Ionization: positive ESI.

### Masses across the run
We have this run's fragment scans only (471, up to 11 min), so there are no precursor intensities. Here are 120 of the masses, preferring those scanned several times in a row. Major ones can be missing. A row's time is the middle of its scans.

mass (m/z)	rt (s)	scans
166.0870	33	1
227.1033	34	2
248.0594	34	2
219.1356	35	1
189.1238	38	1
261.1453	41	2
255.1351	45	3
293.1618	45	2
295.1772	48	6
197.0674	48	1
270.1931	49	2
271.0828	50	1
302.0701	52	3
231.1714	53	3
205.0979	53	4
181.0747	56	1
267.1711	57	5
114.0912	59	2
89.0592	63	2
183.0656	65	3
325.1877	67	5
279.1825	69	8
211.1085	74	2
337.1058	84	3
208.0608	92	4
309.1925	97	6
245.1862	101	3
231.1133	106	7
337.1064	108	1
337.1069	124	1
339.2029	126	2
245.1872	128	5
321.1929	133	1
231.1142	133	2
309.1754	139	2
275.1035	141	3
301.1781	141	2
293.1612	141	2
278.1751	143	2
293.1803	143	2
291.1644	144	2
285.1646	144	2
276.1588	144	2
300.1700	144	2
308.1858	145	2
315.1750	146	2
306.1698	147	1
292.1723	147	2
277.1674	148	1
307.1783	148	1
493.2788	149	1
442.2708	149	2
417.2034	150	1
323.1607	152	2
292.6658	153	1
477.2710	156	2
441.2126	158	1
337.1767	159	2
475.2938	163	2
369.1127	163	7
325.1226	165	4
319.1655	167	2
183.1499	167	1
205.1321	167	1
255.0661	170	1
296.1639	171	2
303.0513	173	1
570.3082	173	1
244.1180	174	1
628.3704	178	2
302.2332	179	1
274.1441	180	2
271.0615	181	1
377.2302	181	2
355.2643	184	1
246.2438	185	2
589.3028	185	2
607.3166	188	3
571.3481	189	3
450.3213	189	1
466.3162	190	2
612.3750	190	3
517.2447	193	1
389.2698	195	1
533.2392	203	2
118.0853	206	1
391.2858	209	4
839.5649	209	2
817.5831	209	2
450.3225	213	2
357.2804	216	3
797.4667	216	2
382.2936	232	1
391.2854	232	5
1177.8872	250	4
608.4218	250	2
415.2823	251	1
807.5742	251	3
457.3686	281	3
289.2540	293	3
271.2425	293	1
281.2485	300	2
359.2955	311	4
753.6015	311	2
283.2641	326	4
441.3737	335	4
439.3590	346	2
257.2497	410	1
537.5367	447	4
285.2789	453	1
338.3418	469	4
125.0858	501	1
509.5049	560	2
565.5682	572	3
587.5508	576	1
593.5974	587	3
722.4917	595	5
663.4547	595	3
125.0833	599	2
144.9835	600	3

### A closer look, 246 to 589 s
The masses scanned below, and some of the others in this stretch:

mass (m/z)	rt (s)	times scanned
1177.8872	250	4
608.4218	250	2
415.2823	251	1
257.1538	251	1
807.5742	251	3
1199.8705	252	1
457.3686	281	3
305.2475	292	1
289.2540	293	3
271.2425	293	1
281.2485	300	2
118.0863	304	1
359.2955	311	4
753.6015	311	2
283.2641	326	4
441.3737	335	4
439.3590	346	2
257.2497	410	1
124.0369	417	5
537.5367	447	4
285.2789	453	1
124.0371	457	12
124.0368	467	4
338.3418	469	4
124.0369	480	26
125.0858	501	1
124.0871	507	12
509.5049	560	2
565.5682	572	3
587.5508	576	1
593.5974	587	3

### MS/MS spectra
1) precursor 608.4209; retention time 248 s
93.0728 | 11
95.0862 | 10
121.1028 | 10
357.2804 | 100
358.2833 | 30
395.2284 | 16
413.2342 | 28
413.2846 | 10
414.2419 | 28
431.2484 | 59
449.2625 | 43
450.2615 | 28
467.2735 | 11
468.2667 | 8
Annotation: Low-mass fragments fit 95.0862 C7H11+.

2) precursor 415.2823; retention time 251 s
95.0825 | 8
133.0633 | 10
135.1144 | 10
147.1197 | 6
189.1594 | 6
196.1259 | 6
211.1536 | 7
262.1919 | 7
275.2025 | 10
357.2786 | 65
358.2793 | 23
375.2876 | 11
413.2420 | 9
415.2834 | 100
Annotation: [M+Na]+ of C24H40O4; a weak lead is ChenoDeoxyCholic acid, CC(CCC(=O)O)C1CCC2C3C(O)CC4CC(O)CCC4(C)C3CCC12C or something close to it. (p = 0.56). Likely class: Steroids and steroid derivatives.
Peaks: 133.0633 = C7H10NaO+ | 262.1919 = C17H26O2+• | 357.2786 = C24H37O2+ | 415.2834 = precursor
Possible structures for C24H40O4 [M+Na]+ (probability): ChenoDeoxyCholic acid, CC(CCC(=O)O)C1CCC2C3C(O)CC4CC(O)CCC4(C)C3CCC12C 7% | Deoxycholic acid, CC(CCC(=O)O)C1CCC2C3CCC4CC(O)CCC4(C)C3CC(O)C12C 5% | other 88%

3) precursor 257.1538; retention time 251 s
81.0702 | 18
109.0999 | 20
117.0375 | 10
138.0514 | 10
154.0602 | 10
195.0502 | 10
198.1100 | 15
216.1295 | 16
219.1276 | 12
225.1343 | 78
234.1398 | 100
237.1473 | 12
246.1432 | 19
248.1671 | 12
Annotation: Losses from the precursor: HF to 237.1473. Low-mass fragments fit 81.0702 C6H9+.

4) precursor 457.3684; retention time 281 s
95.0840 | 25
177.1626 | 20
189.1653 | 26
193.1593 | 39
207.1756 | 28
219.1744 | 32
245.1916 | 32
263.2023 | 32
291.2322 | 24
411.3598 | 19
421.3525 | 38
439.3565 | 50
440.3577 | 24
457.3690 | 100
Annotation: Composition C30H49O3+; not identified further. A better scan would help confirm this.

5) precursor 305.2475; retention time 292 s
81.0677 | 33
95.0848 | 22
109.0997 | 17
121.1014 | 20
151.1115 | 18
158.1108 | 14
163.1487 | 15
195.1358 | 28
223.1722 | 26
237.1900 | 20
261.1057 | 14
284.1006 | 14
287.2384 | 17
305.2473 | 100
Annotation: Composition C20H33O2+; not identified further. Much of the strong signal is not assigned to this ion.

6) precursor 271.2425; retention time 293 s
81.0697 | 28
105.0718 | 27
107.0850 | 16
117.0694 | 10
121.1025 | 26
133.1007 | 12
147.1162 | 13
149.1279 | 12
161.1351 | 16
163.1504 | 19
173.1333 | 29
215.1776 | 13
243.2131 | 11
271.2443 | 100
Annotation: Low-mass fragments fit 173.1333 C13H17+, 147.1162 C11H15+, 133.1007 C10H13+, 117.0694 C9H9+, 107.0850 C8H11+, 81.0697 C6H9+.

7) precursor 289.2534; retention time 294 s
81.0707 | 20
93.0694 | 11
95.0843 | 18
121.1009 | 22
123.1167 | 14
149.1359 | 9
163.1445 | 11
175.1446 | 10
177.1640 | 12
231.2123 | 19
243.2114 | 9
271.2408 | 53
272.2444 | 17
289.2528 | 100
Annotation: Composition C20H33O+; not identified further. (p = 1.00).
Peaks: 81.0707 = C6H9+ | 93.0694 = C7H9+ | 95.0843 = C7H11+ | 121.1009 = C9H13+ | 123.1167 = C9H15+ | 177.1640 = C13H21+ | 243.2114 = C18H27+ loss of C2H6O | 271.2408 = C20H31+ loss of H2O | 289.2528 = precursor
Possible structures for C20H32O [M+H]+ (probability): C=C1CCC2C3CCC4CC(O)CCC4(C)C3CCC12C 9% | C=C1CCC2CC3C(CCC4CC(O)CCC43C)CC12C 3% | other 88%

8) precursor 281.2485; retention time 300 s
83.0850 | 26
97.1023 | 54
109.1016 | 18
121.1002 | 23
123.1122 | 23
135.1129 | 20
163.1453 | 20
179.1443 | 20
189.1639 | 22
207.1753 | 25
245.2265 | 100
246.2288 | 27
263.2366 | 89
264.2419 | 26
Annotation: Composition C18H33O2+; not identified further. (p = 1.00).
Peaks: 83.0850 = C6H11+ | 109.1016 = C8H13+ | 121.1002 = C9H13+ | 207.1753 = C14H23O+ loss of C4H10O | 245.2265 = C18H29+ loss of 2 H2O | 263.2366 = C18H31O+ loss of H2O

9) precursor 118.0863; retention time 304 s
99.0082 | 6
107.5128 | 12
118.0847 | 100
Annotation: Best ion formula, uncertain: C5H12NO2+. A better scan would help confirm this.

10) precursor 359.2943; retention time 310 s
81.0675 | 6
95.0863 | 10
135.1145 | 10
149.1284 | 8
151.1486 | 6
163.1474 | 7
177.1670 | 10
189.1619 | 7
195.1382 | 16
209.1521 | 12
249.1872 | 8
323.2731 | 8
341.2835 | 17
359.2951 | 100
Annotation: Composition C24H39O2+; not identified further. (p = 1.00). Likely class: Steroids and steroid derivatives.
Peaks: 95.0863 = C7H11+ | 151.1486 = C11H19+ | 163.1474 = C12H19+ | 195.1382 = C12H19O2+ | 209.1521 = C13H21O2+ | 323.2731 = C24H35+ loss of 2 H2O | 341.2835 = C24H37O+ loss of H2O | 359.2951 = precursor

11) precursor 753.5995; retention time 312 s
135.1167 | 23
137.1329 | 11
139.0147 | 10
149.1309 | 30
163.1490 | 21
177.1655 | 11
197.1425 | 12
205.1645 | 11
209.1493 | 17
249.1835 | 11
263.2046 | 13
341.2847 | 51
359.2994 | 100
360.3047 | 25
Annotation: Composition C48H81O6+; not identified further. A better scan would help confirm this. Much of the strong signal is not assigned to this ion.

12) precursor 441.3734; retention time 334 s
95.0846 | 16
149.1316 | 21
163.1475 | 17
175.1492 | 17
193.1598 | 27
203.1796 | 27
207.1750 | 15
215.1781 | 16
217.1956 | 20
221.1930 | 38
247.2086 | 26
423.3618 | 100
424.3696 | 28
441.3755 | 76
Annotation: [M+H]+ of C30H48O2; a weak lead is Soyaspongenol C, CC1(C)C=CC2(C)CCC3(C)C(=CCC4C5(C)CCC(O)C(C)(CO)C5CCC43C)C2C1 or something close to it. (p = 0.56). Likely class: Prenol lipids.
Peaks: 95.0846 = C7H11+ | 149.1316 = C11H17+ | 163.1475 = C12H19+ | 193.1598 = C13H21O+ | 203.1796 = C15H23+ | 207.1750 = C14H23O+ | 215.1781 = C16H23+ | 217.1956 = C16H25+ | 423.3618 = C30H47O+ loss of H2O | 424.3696 = C30H48O+• | 441.3755 = precursor
Possible structures for C30H48O2 [M+H]+ (probability): Soyaspongenol C, CC1(C)C=CC2(C)CCC3(C)C(=CCC4C5(C)CCC(O)C(C)(CO)C5CCC43C)C2C1 27% | CC1(C)CCC23CCC4(C)C(CCC5C6(C)CC(=O)CC(C)(C)C6CCC54C)C2C1OC3 11% | allobetulone, CC1(C)CCC23CCC4(C)C(CCC5C6(C)CCC(=O)C(C)(C)C6CCC54C)C2C1OC3 8% | other 54%

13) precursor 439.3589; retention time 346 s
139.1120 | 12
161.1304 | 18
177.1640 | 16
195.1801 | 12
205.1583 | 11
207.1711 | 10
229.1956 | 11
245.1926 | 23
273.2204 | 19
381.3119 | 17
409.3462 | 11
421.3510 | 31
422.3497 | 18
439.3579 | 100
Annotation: Best ion formula, uncertain: C30H47O2+.

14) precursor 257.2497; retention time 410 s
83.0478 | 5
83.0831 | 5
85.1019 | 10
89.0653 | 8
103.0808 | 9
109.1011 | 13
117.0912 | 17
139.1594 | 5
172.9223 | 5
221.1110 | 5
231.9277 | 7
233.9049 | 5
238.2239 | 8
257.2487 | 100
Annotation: Low-mass fragments fit 85.1019 C6H13+.

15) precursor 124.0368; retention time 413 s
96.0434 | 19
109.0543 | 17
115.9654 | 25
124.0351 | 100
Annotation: Best ion formula, uncertain: C4H7NNaO2+. A better scan would help confirm this.

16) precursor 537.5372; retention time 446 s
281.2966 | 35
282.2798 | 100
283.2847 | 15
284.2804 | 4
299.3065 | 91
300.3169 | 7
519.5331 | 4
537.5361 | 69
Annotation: [M+H]+ of C34H68N2O2; a weak lead is N-[2-(hexadecanoylamino)ethyl]hexadecanamide, CCCCCCCCCCCCCCCC(=O)NCCNC(=O)CCCCCCCCCCCCCCC or something close to it. (p = 0.65). Likely class: Fatty Acyls.
Peaks: 281.2966 = C18H37N2+ | 282.2798 = C18H36NO+ | 299.3065 = C18H39N2O+ | 537.5361 = precursor

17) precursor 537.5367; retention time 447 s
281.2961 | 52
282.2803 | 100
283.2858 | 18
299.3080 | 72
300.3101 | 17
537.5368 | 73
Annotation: [M+H]+ of C34H68N2O2; a weak lead is N-[2-(hexadecanoylamino)ethyl]hexadecanamide, CCCCCCCCCCCCCCCC(=O)NCCNC(=O)CCCCCCCCCCCCCCC or something close to it. (p = 0.66). Likely class: Fatty Acyls.
Peaks: 281.2961 = C18H37N2+ | 282.2803 = C18H36NO+ | 537.5368 = precursor

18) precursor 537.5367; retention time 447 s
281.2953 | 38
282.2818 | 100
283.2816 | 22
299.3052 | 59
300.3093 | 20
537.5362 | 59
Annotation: Composition C34H69N2O2+; not identified further. A better scan would help confirm this.

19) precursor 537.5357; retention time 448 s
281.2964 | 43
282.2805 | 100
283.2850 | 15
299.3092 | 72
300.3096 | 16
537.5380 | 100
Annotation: [M+H]+ of C34H68N2O2; a weak lead is N-[2-(hexadecanoylamino)ethyl]hexadecanamide, CCCCCCCCCCCCCCCC(=O)NCCNC(=O)CCCCCCCCCCCCCCC or something close to it. (p = 0.63). Likely class: Fatty Acyls. A better scan would help confirm this.
Peaks: 281.2964 = C18H37N2+ | 282.2805 = C18H36NO+ | 537.5380 = precursor

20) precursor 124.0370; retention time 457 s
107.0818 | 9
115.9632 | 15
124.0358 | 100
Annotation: Best ion formula, uncertain: C4H7NNaO2+. A better scan would help confirm this.

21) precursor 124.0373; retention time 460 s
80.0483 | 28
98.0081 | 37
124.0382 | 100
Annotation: Best ion formula, uncertain: C4H7NNaO2+. A better scan would help confirm this.

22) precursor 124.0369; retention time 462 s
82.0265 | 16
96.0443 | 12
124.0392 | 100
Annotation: Best ion formula, uncertain: C4H7NNaO2+. A better scan would help confirm this. (p = 0.74).
Peaks: 82.0265 = C2H5NNaO+ loss of C2H2O

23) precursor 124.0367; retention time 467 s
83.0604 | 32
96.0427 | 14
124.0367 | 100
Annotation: Best ion formula, uncertain: C4H7NNaO2+. A better scan would help confirm this.

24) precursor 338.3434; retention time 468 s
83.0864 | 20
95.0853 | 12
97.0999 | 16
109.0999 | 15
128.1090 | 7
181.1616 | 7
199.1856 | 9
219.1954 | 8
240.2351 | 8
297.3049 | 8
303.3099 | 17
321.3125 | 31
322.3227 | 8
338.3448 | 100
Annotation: Low-mass fragments fit 95.0853 C7H11+, 83.0864 C6H11+.

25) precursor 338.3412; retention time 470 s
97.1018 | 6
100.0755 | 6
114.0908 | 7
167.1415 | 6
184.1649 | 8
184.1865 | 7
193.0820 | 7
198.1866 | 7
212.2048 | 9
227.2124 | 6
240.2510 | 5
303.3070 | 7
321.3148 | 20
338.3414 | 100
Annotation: A weak lead: FA 22:1 amide, C22H43NO, [M+H]+.

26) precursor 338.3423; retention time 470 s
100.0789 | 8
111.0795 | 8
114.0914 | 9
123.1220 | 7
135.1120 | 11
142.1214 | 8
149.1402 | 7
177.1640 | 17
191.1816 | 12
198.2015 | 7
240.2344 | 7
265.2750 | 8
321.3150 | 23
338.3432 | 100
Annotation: Best ion formula, uncertain: C22H44NO+.

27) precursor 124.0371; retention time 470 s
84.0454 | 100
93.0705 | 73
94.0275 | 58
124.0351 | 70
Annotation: Best ion formula, uncertain: C4H7NNaO2+. A better scan would help confirm this.

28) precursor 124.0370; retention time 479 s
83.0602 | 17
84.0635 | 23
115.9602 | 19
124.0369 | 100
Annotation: Best ion formula, uncertain: C4H7NNaO2+. A better scan would help confirm this.

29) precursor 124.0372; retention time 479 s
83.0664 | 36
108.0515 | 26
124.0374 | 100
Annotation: Best ion formula, uncertain: C4H7NNaO2+. A better scan would help confirm this.

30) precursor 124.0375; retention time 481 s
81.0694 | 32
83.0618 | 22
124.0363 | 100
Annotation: Best ion formula, uncertain: C4H7NNaO2+. A better scan would help confirm this.

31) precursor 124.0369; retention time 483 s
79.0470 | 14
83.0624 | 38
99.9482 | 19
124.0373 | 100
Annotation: Best ion formula, uncertain: C4H7NNaO2+. A better scan would help confirm this.

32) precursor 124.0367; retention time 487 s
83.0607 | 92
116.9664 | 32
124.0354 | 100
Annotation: Best ion formula, uncertain: C4H7NNaO2+. A better scan would help confirm this.

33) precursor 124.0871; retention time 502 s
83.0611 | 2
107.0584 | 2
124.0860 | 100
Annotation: Composition C6H10N3+; not identified further.

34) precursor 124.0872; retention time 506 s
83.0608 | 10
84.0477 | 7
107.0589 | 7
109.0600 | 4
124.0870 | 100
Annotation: Composition C6H10N3+; not identified further. A better scan would help confirm this.

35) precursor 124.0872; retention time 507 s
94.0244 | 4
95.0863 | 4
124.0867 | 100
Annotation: Composition C6H10N3+; not identified further. A better scan would help confirm this.

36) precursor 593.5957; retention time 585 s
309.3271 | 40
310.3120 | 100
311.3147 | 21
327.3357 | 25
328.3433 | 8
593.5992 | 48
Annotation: Likely CCCCCCCCCCCCCCCCCC(=O)NCCNC(=O)CCCCCCCCCCCCCCCCC or a close isomer (C38H76N2O2, [M+H]+). (p = 0.73). Likely class: Fatty Acyls.
Peaks: 309.3271 = C20H41N2+ | 310.3120 = C20H40NO+ | 327.3357 = C20H43N2O+ | 593.5992 = precursor

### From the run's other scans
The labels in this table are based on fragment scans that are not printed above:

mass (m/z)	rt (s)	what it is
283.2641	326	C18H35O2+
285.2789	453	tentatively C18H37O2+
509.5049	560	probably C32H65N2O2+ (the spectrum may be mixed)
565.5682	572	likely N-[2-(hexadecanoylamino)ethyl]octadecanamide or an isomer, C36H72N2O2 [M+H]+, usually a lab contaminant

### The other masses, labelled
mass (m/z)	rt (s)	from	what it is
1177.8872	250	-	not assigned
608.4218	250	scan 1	not assigned
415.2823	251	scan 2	tentatively ChenoDeoxyCholic acid or an isomer, C24H40O4 [M+Na]+
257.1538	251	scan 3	not assigned
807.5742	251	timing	probably [2M+Na]+ of the molecule that gives 415.2823 (tentatively ChenoDeoxyCholic acid or an isomer)
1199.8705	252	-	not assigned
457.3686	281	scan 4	probably C30H49O3+
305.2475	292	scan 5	probably C20H33O2+ (the spectrum may be mixed)
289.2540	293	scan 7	C20H33O+
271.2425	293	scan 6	not assigned
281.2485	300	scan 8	C18H33O2+
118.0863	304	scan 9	tentatively C5H12NO2+
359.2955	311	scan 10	C24H39O2+
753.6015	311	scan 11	probably C48H81O6+ (the spectrum may be mixed)
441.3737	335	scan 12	tentatively Soyaspongenol C or an isomer, C30H48O2 [M+H]+
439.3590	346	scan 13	tentatively C30H47O2+
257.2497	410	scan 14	not assigned
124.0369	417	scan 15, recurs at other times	tentatively C4H7NNaO2+ (perhaps background, or a peak's tail)
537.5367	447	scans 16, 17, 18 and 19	tentatively N-[2-(hexadecanoylamino)ethyl]hexadecanamide or an isomer, C34H68N2O2 [M+H]+, usually a lab contaminant
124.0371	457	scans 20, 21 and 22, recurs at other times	tentatively C4H7NNaO2+ (perhaps background, or a peak's tail)
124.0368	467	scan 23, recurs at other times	tentatively C4H7NNaO2+ (perhaps background, or a peak's tail)
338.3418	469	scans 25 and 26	tentatively FA 22:1 amide, C22H43NO [M+H]+, usually a lab contaminant
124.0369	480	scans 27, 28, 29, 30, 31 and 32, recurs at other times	tentatively C4H7NNaO2+ (perhaps background, or a peak's tail)
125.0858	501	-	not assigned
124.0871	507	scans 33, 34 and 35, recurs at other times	probably C6H10N3+ (perhaps background, or a peak's tail)
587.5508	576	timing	probably [M+Na]+ of the molecule that gives 565.5682 (likely N-[2-(hexadecanoylamino)ethyl]octadecanamide or an isomer), usually a lab contaminant
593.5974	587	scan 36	likely CCCCCCCCCCCCCCCCCC(=O)NCCNC(=O)CCCCCCCCCCCCCCCCC or an isomer, C38H76N2O2 [M+H]+, usually a lab contaminant

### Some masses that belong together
- At 251 s, 2 masses probably come from one molecule, tentatively ChenoDeoxyCholic acid or an isomer (C24H40O4): 415.2823 [M+Na]+ and 807.5742 [2M+Na]+.
- At 572 s, 2 masses probably come from one molecule, likely N-[2-(hexadecanoylamino)ethyl]octadecanamide or an isomer (C36H72N2O2), usually a lab contaminant: 565.5682 [M+H]+ and 587.5508 [M+Na]+.